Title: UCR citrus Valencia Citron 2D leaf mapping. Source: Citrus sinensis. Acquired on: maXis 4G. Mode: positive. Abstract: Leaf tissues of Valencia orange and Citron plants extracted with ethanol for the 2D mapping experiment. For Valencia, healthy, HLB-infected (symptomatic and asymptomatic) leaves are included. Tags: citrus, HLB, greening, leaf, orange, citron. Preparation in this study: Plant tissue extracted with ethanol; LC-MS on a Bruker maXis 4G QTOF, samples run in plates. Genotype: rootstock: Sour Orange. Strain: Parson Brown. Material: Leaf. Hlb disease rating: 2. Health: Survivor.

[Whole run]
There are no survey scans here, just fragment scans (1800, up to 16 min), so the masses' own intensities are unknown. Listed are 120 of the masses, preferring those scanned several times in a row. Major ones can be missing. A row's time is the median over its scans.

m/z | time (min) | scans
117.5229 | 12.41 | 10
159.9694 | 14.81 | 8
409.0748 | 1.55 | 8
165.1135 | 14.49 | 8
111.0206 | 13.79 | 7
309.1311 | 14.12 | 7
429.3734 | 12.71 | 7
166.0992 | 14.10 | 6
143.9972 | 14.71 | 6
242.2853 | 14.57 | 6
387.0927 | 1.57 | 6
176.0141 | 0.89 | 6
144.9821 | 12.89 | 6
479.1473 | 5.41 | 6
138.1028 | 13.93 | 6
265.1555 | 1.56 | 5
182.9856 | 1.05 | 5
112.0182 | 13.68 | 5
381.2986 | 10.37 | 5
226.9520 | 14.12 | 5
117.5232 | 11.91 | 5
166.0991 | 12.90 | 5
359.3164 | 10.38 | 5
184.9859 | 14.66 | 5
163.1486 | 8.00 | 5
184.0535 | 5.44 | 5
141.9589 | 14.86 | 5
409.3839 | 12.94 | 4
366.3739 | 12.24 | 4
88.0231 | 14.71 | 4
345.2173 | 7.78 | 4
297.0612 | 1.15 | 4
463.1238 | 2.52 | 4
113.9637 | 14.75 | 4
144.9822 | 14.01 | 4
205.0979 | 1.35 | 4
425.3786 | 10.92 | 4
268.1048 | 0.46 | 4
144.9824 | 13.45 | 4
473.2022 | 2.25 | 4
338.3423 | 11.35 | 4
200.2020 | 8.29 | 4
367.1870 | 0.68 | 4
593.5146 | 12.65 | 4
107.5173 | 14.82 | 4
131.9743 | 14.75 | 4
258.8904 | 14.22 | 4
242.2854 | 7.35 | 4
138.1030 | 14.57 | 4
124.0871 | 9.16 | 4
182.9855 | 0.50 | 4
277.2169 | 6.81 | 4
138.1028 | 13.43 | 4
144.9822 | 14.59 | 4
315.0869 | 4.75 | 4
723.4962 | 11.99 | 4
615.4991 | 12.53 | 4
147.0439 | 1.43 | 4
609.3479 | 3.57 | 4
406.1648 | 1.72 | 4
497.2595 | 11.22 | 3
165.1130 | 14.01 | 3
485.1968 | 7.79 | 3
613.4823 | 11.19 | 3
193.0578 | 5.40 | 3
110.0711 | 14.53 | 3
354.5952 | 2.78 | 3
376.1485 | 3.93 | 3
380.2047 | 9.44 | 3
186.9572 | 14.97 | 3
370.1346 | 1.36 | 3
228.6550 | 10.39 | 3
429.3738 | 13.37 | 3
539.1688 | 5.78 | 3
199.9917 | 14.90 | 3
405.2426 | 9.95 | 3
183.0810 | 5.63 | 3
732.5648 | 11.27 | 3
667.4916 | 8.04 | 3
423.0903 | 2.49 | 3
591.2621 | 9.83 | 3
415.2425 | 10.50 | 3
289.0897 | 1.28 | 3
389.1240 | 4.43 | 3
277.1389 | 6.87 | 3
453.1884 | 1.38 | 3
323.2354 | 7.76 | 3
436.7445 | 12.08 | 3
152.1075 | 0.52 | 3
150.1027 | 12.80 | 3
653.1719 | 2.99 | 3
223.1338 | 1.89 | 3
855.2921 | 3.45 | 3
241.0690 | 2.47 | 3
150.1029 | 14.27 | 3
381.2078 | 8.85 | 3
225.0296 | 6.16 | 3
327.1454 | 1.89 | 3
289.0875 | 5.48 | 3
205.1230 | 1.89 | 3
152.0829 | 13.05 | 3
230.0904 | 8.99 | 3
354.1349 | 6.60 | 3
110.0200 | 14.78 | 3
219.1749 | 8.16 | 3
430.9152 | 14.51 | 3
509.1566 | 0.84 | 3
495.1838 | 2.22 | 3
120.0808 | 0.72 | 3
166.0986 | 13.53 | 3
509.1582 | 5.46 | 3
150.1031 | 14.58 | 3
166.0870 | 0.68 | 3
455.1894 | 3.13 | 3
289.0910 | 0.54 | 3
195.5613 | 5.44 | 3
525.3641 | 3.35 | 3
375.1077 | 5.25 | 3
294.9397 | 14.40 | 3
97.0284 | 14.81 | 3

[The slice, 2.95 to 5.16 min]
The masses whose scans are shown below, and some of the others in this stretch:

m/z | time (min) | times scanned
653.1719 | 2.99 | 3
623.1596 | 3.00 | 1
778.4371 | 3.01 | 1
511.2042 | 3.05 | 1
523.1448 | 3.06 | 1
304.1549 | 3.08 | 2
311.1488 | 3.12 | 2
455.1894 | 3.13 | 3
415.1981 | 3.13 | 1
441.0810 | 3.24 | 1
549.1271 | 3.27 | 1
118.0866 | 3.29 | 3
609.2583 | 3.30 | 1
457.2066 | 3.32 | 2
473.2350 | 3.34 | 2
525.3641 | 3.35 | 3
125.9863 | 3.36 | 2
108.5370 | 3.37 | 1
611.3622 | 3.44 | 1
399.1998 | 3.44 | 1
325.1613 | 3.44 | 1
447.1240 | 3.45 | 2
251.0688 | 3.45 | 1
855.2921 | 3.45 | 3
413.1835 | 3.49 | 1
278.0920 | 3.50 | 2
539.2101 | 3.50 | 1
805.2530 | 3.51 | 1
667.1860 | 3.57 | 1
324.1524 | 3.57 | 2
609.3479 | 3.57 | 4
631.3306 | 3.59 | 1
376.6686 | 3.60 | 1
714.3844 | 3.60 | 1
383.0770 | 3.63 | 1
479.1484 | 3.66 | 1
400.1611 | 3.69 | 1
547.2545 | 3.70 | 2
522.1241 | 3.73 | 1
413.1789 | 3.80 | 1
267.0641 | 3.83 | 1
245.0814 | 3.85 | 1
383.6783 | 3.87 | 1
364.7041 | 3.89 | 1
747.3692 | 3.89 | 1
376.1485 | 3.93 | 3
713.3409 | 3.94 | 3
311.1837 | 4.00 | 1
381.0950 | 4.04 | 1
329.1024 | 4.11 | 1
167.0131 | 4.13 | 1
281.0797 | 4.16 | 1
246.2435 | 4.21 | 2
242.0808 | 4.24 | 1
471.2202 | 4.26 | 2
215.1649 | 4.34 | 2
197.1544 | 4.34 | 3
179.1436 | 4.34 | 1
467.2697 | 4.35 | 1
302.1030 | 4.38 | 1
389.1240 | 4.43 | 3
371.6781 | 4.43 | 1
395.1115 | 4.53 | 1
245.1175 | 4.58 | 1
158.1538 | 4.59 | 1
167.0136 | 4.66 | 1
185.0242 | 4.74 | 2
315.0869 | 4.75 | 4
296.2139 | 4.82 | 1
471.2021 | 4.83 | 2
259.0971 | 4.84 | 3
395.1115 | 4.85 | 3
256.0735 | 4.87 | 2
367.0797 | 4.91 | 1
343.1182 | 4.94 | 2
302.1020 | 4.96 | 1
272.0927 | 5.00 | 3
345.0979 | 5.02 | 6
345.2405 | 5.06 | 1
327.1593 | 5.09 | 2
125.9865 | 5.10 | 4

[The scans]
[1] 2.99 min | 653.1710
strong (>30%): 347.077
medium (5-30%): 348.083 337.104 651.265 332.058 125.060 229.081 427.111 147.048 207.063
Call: Ion formula probably C29H33O17+.
Peaks: 427.111 C15H23O14+; 347.077 C17H15O8+; 337.104 C20H17O5+; 207.063 C11H11O4+; 125.060 C7H9O2+
Possible structures for C29H32O17 [M+H]+ (probability): COc1cc(-c2oc3c(OC)c(O)cc(O)c3c(=O)c2OC2OC(COC(=O)CC(C)(O)CC(=O)O)C(O)C(O)C2O)ccc1O, p=0.15; other, p=0.85

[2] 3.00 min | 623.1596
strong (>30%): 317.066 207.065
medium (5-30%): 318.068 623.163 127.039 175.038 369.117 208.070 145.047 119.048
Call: Tentatively COc1cc(-c2oc3cc(O)cc(O)c3c(=O)c2OC2OC(COC(=O)CC(C)(O)CC(=O)O)C(O)C(O)C2O)ccc1O or a related isomer (C28H30O16, [M+H]+).
Peaks: 623.163 C28H31O16+ (precursor); 369.117 C17H21O9+; 317.066 C16H13O7+; 207.065 C11H11O4+; 175.038 C10H7O3+; 127.039 C6H7O3+; 119.048 C8H7O+
Possible structures for C28H30O16 [M+H]+ (probability): COc1cc(-c2oc3cc(O)cc(O)c3c(=O)c2OC2OC(COC(=O)CC(C)(O)CC(=O)O)C(O)C(O)C2O)ccc1O, p=0.23; other, p=0.77

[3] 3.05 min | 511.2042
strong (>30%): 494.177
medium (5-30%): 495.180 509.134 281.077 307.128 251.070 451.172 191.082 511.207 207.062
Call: Mass differences fit NH3 to 494.177. Ranked ion formulas (unconfirmed): C22H31N4O10+, score 0.42; C27H31N2O8+, score 0.08. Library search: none.

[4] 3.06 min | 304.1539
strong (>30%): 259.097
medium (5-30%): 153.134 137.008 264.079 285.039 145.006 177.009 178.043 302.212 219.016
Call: Ion formula probably C17H22NO4+. Some main peaks are unassigned, so the spectrum may be mixed.

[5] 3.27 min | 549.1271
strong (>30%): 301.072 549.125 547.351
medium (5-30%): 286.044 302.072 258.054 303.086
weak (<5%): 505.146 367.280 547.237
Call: Likely formula C25H24O14 ([M+H]+, ion C25H25O14+). A better scan would help confirm this.
Peaks: 549.125 C25H25O14+ (precursor); 303.086 C16H15O6+; 301.072 C16H13O6+
Possible structures (probability): COc1c(OC2OC(COC(=O)CC(=O)O)C(O)C(O)C2O)cc2occ(-c3ccc(O)cc3)c(=O)c2c1O as [M+H]+, p=0.13; COc1c(OC2OC(COC(=O)CC(=O)O)C(O)C(O)C2O)cc2oc(-c3ccc(O)cc3)cc(=O)c2c1O as [M+H]+, p=0.10; COc1cc(-c2[o+]c3cc(O)cc(O)c3cc2OC2OC(CO)C(O)C(OC(=O)CC(=O)O)C2O)ccc1O as [M]+, p=0.08; Chrysoeriol 7-O-(6''-malonyl-glucoside), COc1cc(-c2cc(=O)c3c(O)cc(OC4OC(COC(=O)CC(=O)O)C(O)C(O)C4O)cc3o2)ccc1O as [M+H]+, p=0.05; other, p=0.64

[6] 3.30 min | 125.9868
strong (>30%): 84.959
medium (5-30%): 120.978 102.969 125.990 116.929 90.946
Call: Reads as inorganic or metal-containing ion.

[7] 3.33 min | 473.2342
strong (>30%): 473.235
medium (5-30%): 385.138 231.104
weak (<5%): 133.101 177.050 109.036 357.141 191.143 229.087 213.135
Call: Ion formula probably C21H38NaO10+. This ion alone may not settle the call.

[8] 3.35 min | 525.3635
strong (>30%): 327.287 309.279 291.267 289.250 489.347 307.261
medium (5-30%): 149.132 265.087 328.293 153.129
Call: Likely formula C26H52O10 ([M+H]+, ion C26H53O10+).

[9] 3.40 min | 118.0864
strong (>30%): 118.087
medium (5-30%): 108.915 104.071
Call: Composition C5H12NO2+; not identified further. A better scan would help confirm this.

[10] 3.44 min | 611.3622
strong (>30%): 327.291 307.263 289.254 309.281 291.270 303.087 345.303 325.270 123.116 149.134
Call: Fragments with one fitting formula: 149.134 C11H17+. Ranked ion formulas (unconfirmed): C29H55O13+, score 0.16. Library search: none.

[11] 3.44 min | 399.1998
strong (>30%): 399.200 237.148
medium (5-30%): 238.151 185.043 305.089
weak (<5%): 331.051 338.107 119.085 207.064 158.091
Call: Composition C18H32NaO8+; not identified further. A better scan would help confirm this.
Peaks: 399.200 C18H32NaO8+ (precursor); 119.085 C9H11+

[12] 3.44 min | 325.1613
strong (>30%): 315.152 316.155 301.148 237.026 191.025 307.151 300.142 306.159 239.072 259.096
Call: Mass differences fit H2O to 307.151. Formula: undetermined. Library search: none.

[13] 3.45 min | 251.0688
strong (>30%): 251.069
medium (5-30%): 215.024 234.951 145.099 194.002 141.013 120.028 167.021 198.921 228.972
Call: Composition C14H12NaO3+; not identified further. This ion alone may not settle the call.

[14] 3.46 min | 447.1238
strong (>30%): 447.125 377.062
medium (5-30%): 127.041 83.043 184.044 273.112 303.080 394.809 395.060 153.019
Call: Formula: undetermined. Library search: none.

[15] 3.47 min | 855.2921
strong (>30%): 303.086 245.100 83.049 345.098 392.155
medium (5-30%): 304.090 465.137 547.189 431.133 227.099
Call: Likely formula C39H50O21 ([M+H]+, ion C39H51O21+). A better scan would help confirm this.
Peaks: 547.189 C20H35O17+; 465.137 C22H25O11+; 431.133 C22H23O9+; 345.098 C18H17O7+; 303.086 C16H15O6+; 245.100 C11H17O6+; 83.049 C5H7O+

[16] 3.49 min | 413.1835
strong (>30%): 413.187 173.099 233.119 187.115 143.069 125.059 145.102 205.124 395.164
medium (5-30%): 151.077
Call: Mass differences fit C6H12O6 to 233.119. Formula: undetermined. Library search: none.

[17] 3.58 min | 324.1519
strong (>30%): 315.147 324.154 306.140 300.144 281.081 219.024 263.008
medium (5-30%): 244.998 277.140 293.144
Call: Mass differences fit H2O to 306.140. Formula: undetermined. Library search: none.

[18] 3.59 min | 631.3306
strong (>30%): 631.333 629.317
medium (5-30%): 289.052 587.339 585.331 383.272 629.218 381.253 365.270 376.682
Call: Ion formula probably C29H52NaO13+. A better scan would help confirm this.

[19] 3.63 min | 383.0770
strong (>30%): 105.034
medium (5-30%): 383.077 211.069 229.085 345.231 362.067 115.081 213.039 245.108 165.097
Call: Formula: undetermined. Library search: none.

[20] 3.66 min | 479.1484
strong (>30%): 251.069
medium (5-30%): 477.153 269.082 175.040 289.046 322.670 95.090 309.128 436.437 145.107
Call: Composition C28H24NaO6+; not identified further. A better scan would help confirm this.

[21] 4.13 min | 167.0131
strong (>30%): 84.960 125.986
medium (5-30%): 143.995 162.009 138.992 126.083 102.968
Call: Reads as inorganic or metal-containing ion.

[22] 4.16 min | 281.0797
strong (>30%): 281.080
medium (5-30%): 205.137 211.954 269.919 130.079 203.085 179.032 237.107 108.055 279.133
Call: Ion formula probably C15H14NaO4+. This ion alone may not settle the call.

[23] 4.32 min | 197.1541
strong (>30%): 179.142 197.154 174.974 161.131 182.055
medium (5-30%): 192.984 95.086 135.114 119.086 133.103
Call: Likely formula C12H20O2 ([M+H]+, ion C12H21O2+).
Peaks: 197.154 C12H21O2+ (precursor); 179.142 C12H19O+ (loss of H2O); 161.131 C12H17+ (loss of 2 H2O); 119.086 C9H11+; 95.086 C7H11+ (loss of C5H10O2)
Possible structures for C12H20O2 [M+H]+ (probability): 6-Dodecen-4-olide, CCCCCC=CCC1CCC(=O)O1, p=0.46; 9-butyl-1-oxaspiro[4.4]nonan-2-one, CCCCC1CCCC12CCC(=O)O2, p=0.05; trinoreremophil-9-en-7,8-diol, CC1CCCC2=CC(O)C(O)CC21C, p=0.04; other, p=0.45

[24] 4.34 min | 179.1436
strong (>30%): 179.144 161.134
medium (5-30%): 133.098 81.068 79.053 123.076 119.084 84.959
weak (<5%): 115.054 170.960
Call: Appears at about the same time as scan 23, and the two masses fit one molecule, C12H20O2, as [M+H]+ there and [M+H-H2O]+ here. So this ion is probably C12H19O+.

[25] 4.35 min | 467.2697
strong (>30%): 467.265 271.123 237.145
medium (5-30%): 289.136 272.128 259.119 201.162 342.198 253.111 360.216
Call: Formula: undetermined. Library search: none.

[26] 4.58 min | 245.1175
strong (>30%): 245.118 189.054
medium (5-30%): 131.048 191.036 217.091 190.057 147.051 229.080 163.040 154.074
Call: Tentatively Osthole, COc1ccc2ccc(=O)oc2c1CC=C(C)C or a related isomer (C15H16O3, [M+H]+).

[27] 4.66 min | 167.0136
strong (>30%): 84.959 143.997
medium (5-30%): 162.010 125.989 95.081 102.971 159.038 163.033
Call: Reads as manganese adduct ion (MnC6H10NO+).

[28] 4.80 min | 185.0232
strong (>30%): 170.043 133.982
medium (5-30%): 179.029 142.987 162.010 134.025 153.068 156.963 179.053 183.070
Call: Ion formula probably C11H5O3+. This ion alone may not settle the call. Some main peaks are unassigned, so the spectrum may be mixed.

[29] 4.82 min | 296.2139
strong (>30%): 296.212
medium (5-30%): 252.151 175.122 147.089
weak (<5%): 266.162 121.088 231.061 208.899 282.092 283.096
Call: Ion formula probably C19H26N3+. A better scan would help confirm this.

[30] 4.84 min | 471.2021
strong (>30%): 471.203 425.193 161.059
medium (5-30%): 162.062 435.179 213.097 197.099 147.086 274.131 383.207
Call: [M+H]+ of C26H30O8; best candidate, uncertain: Limonin, CC1(C)OC2CC(=O)OCC23C1CC(=O)C1(C)C3CCC2(C)C(c3ccoc3)OC(=O)C3OC321.

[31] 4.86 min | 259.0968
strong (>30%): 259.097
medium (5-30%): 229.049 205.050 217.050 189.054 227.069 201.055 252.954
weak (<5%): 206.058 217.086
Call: Likely formula C15H14O4 ([M+H]+, ion C15H15O4+).
Peaks: 259.097 C15H15O4+ (precursor); 229.049 C13H9O4+ (loss of C2H6); 227.069 C14H11O3+ (loss of CH4O); 217.086 C13H13O3+ (loss of C2H2O); 217.050 C12H9O4+ (loss of C3H6); 205.050 C11H9O4+ (loss of C4H6); 201.055 C12H9O3+ (loss of C3H6O); 189.054 C11H9O3+ (loss of C4H6O)

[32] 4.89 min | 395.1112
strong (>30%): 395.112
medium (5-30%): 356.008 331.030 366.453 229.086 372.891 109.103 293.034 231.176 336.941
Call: Ion formula probably C20H20NaO7+. A better scan would help confirm this.

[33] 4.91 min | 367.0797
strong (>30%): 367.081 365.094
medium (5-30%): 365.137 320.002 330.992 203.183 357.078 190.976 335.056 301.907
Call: Ion formula probably C18H16NaO7+. This ion alone may not settle the call.

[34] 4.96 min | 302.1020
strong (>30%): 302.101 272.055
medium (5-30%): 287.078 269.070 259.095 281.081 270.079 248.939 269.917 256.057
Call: Ion formula probably C16H16NO5+.

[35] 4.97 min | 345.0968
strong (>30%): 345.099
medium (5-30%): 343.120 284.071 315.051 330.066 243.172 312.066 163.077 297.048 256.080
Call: Ion formula probably C18H17O7+.

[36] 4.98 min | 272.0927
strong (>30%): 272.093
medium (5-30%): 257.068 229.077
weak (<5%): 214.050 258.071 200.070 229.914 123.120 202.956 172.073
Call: Likely formula C15H13NO4 ([M+H]+, ion C15H14NO4+). A better scan would help confirm this.
Peaks: 272.093 C15H14NO4+ (precursor); 214.050 C12H8NO3+ (loss of C3H6O); 200.070 C12H10NO2+ (loss of C3H4O2)

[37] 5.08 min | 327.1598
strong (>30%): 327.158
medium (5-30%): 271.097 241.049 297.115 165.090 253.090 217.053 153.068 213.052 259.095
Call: Likely formula C20H22O4 ([M+H]+, ion C20H23O4+).

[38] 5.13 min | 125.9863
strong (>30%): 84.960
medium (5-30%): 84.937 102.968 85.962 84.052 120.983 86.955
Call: Reads as calcium adduct ion (CaC3H4NO2+).

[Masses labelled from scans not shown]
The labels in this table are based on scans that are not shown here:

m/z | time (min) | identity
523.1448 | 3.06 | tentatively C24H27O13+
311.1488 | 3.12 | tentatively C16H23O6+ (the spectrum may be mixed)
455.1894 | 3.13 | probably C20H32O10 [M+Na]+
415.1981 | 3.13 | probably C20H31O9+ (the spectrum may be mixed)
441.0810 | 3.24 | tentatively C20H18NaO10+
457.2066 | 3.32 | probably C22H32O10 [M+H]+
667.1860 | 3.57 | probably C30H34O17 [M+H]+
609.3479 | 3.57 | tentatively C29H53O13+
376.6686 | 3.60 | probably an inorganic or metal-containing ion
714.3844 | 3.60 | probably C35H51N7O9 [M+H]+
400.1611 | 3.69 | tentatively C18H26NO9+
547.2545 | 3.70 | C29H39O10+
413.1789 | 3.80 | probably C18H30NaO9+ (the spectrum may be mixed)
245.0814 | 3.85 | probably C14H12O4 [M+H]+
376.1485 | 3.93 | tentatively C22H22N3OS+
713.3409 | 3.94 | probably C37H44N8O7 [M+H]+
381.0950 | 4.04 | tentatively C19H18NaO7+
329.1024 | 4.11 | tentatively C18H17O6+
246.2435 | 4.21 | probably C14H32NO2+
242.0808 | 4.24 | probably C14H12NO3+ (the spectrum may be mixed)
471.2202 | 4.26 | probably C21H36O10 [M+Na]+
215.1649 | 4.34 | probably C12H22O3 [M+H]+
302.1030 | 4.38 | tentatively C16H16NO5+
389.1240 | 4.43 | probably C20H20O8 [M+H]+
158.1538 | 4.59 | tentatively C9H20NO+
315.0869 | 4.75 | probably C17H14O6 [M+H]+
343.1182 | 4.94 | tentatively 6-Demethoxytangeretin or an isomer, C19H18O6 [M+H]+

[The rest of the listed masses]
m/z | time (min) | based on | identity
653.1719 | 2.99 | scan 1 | tentatively C29H33O17+
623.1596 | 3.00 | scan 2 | tentatively COc1cc(-c2oc3cc(O)cc(O)c3c(=O)c2OC2OC(COC(=O)CC(C)(O)CC(=O)O)C(O)C(O)C2O)ccc1O or an isomer, C28H30O16 [M+H]+
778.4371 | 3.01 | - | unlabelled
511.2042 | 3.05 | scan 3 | unlabelled
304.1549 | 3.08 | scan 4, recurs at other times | tentatively C17H22NO4+ (the spectrum may be mixed) (perhaps background, or a peak's tail)
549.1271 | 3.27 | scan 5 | probably C25H24O14 [M+H]+
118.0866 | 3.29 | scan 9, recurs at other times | probably C5H12NO2+ (perhaps background, or a peak's tail)
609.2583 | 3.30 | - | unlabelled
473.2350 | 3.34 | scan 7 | tentatively C21H38NaO10+
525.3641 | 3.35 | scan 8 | probably C26H52O10 [M+H]+
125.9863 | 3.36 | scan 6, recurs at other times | probably an inorganic or metal-containing ion (perhaps background, or a peak's tail)
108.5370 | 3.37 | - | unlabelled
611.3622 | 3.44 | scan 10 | unlabelled
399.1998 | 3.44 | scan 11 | probably C18H32NaO8+
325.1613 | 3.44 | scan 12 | unlabelled
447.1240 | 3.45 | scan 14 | unlabelled
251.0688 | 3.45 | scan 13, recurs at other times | probably C14H12NaO3+ (perhaps background, or a peak's tail)
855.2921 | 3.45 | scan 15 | probably C39H50O21 [M+H]+
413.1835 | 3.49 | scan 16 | unlabelled
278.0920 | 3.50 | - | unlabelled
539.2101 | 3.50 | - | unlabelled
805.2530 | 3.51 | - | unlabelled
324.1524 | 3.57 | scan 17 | unlabelled
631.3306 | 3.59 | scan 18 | tentatively C29H52NaO13+
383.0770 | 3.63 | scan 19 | unlabelled
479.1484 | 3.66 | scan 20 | probably C28H24NaO6+
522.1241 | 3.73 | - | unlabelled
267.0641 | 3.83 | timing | probably [M+Na]+ of the molecule that gives 245.0814 (C14H12O4)
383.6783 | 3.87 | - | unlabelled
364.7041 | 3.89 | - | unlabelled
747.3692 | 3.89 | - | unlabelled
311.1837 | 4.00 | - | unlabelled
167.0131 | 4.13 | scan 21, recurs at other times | probably an inorganic or metal-containing ion (perhaps background, or a peak's tail)
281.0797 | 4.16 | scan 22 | tentatively C15H14NaO4+
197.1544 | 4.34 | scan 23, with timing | probably [M+H-H2O]+ of the molecule that gives 215.1649 (C12H22O3)
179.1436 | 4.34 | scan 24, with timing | probably [M+H-2H2O]+ of the molecule that gives 215.1649 (C12H22O3)
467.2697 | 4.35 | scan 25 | unlabelled
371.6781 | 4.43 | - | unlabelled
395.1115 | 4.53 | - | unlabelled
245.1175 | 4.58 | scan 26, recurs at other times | tentatively Osthole or an isomer, C15H16O3 [M+H]+ (perhaps background, or a peak's tail)
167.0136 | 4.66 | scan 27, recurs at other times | probably a manganese adduct ion (perhaps background, or a peak's tail)
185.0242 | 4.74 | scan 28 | tentatively C11H5O3+ (the spectrum may be mixed)
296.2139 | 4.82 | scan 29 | tentatively C19H26N3+
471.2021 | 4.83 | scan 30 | tentatively Limonin, C26H30O8 [M+H]+
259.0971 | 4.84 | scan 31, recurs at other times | probably C15H14O4 [M+H]+ (perhaps background, or a peak's tail)
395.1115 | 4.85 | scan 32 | tentatively C20H20NaO7+
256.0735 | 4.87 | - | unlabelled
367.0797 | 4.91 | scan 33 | tentatively C18H16NaO7+
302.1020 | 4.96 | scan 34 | tentatively C16H16NO5+
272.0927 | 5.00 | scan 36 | probably C15H13NO4 [M+H]+
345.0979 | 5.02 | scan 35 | tentatively C18H17O7+
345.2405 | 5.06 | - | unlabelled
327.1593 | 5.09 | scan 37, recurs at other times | probably C20H22O4 [M+H]+ (perhaps background, or a peak's tail)
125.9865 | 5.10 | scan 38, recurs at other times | probably a calcium adduct ion (perhaps background, or a peak's tail)

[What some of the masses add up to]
- At 3.85 min, 2 masses probably come from one molecule, C14H12O4: 245.0814 [M+H]+ and 267.0641 [M+Na]+.
- At 4.34 min, 3 masses probably come from one molecule, C12H22O3: 215.1649 [M+H]+, 197.1544 [M+H-H2O]+ and 179.1436 [M+H-2H2O]+.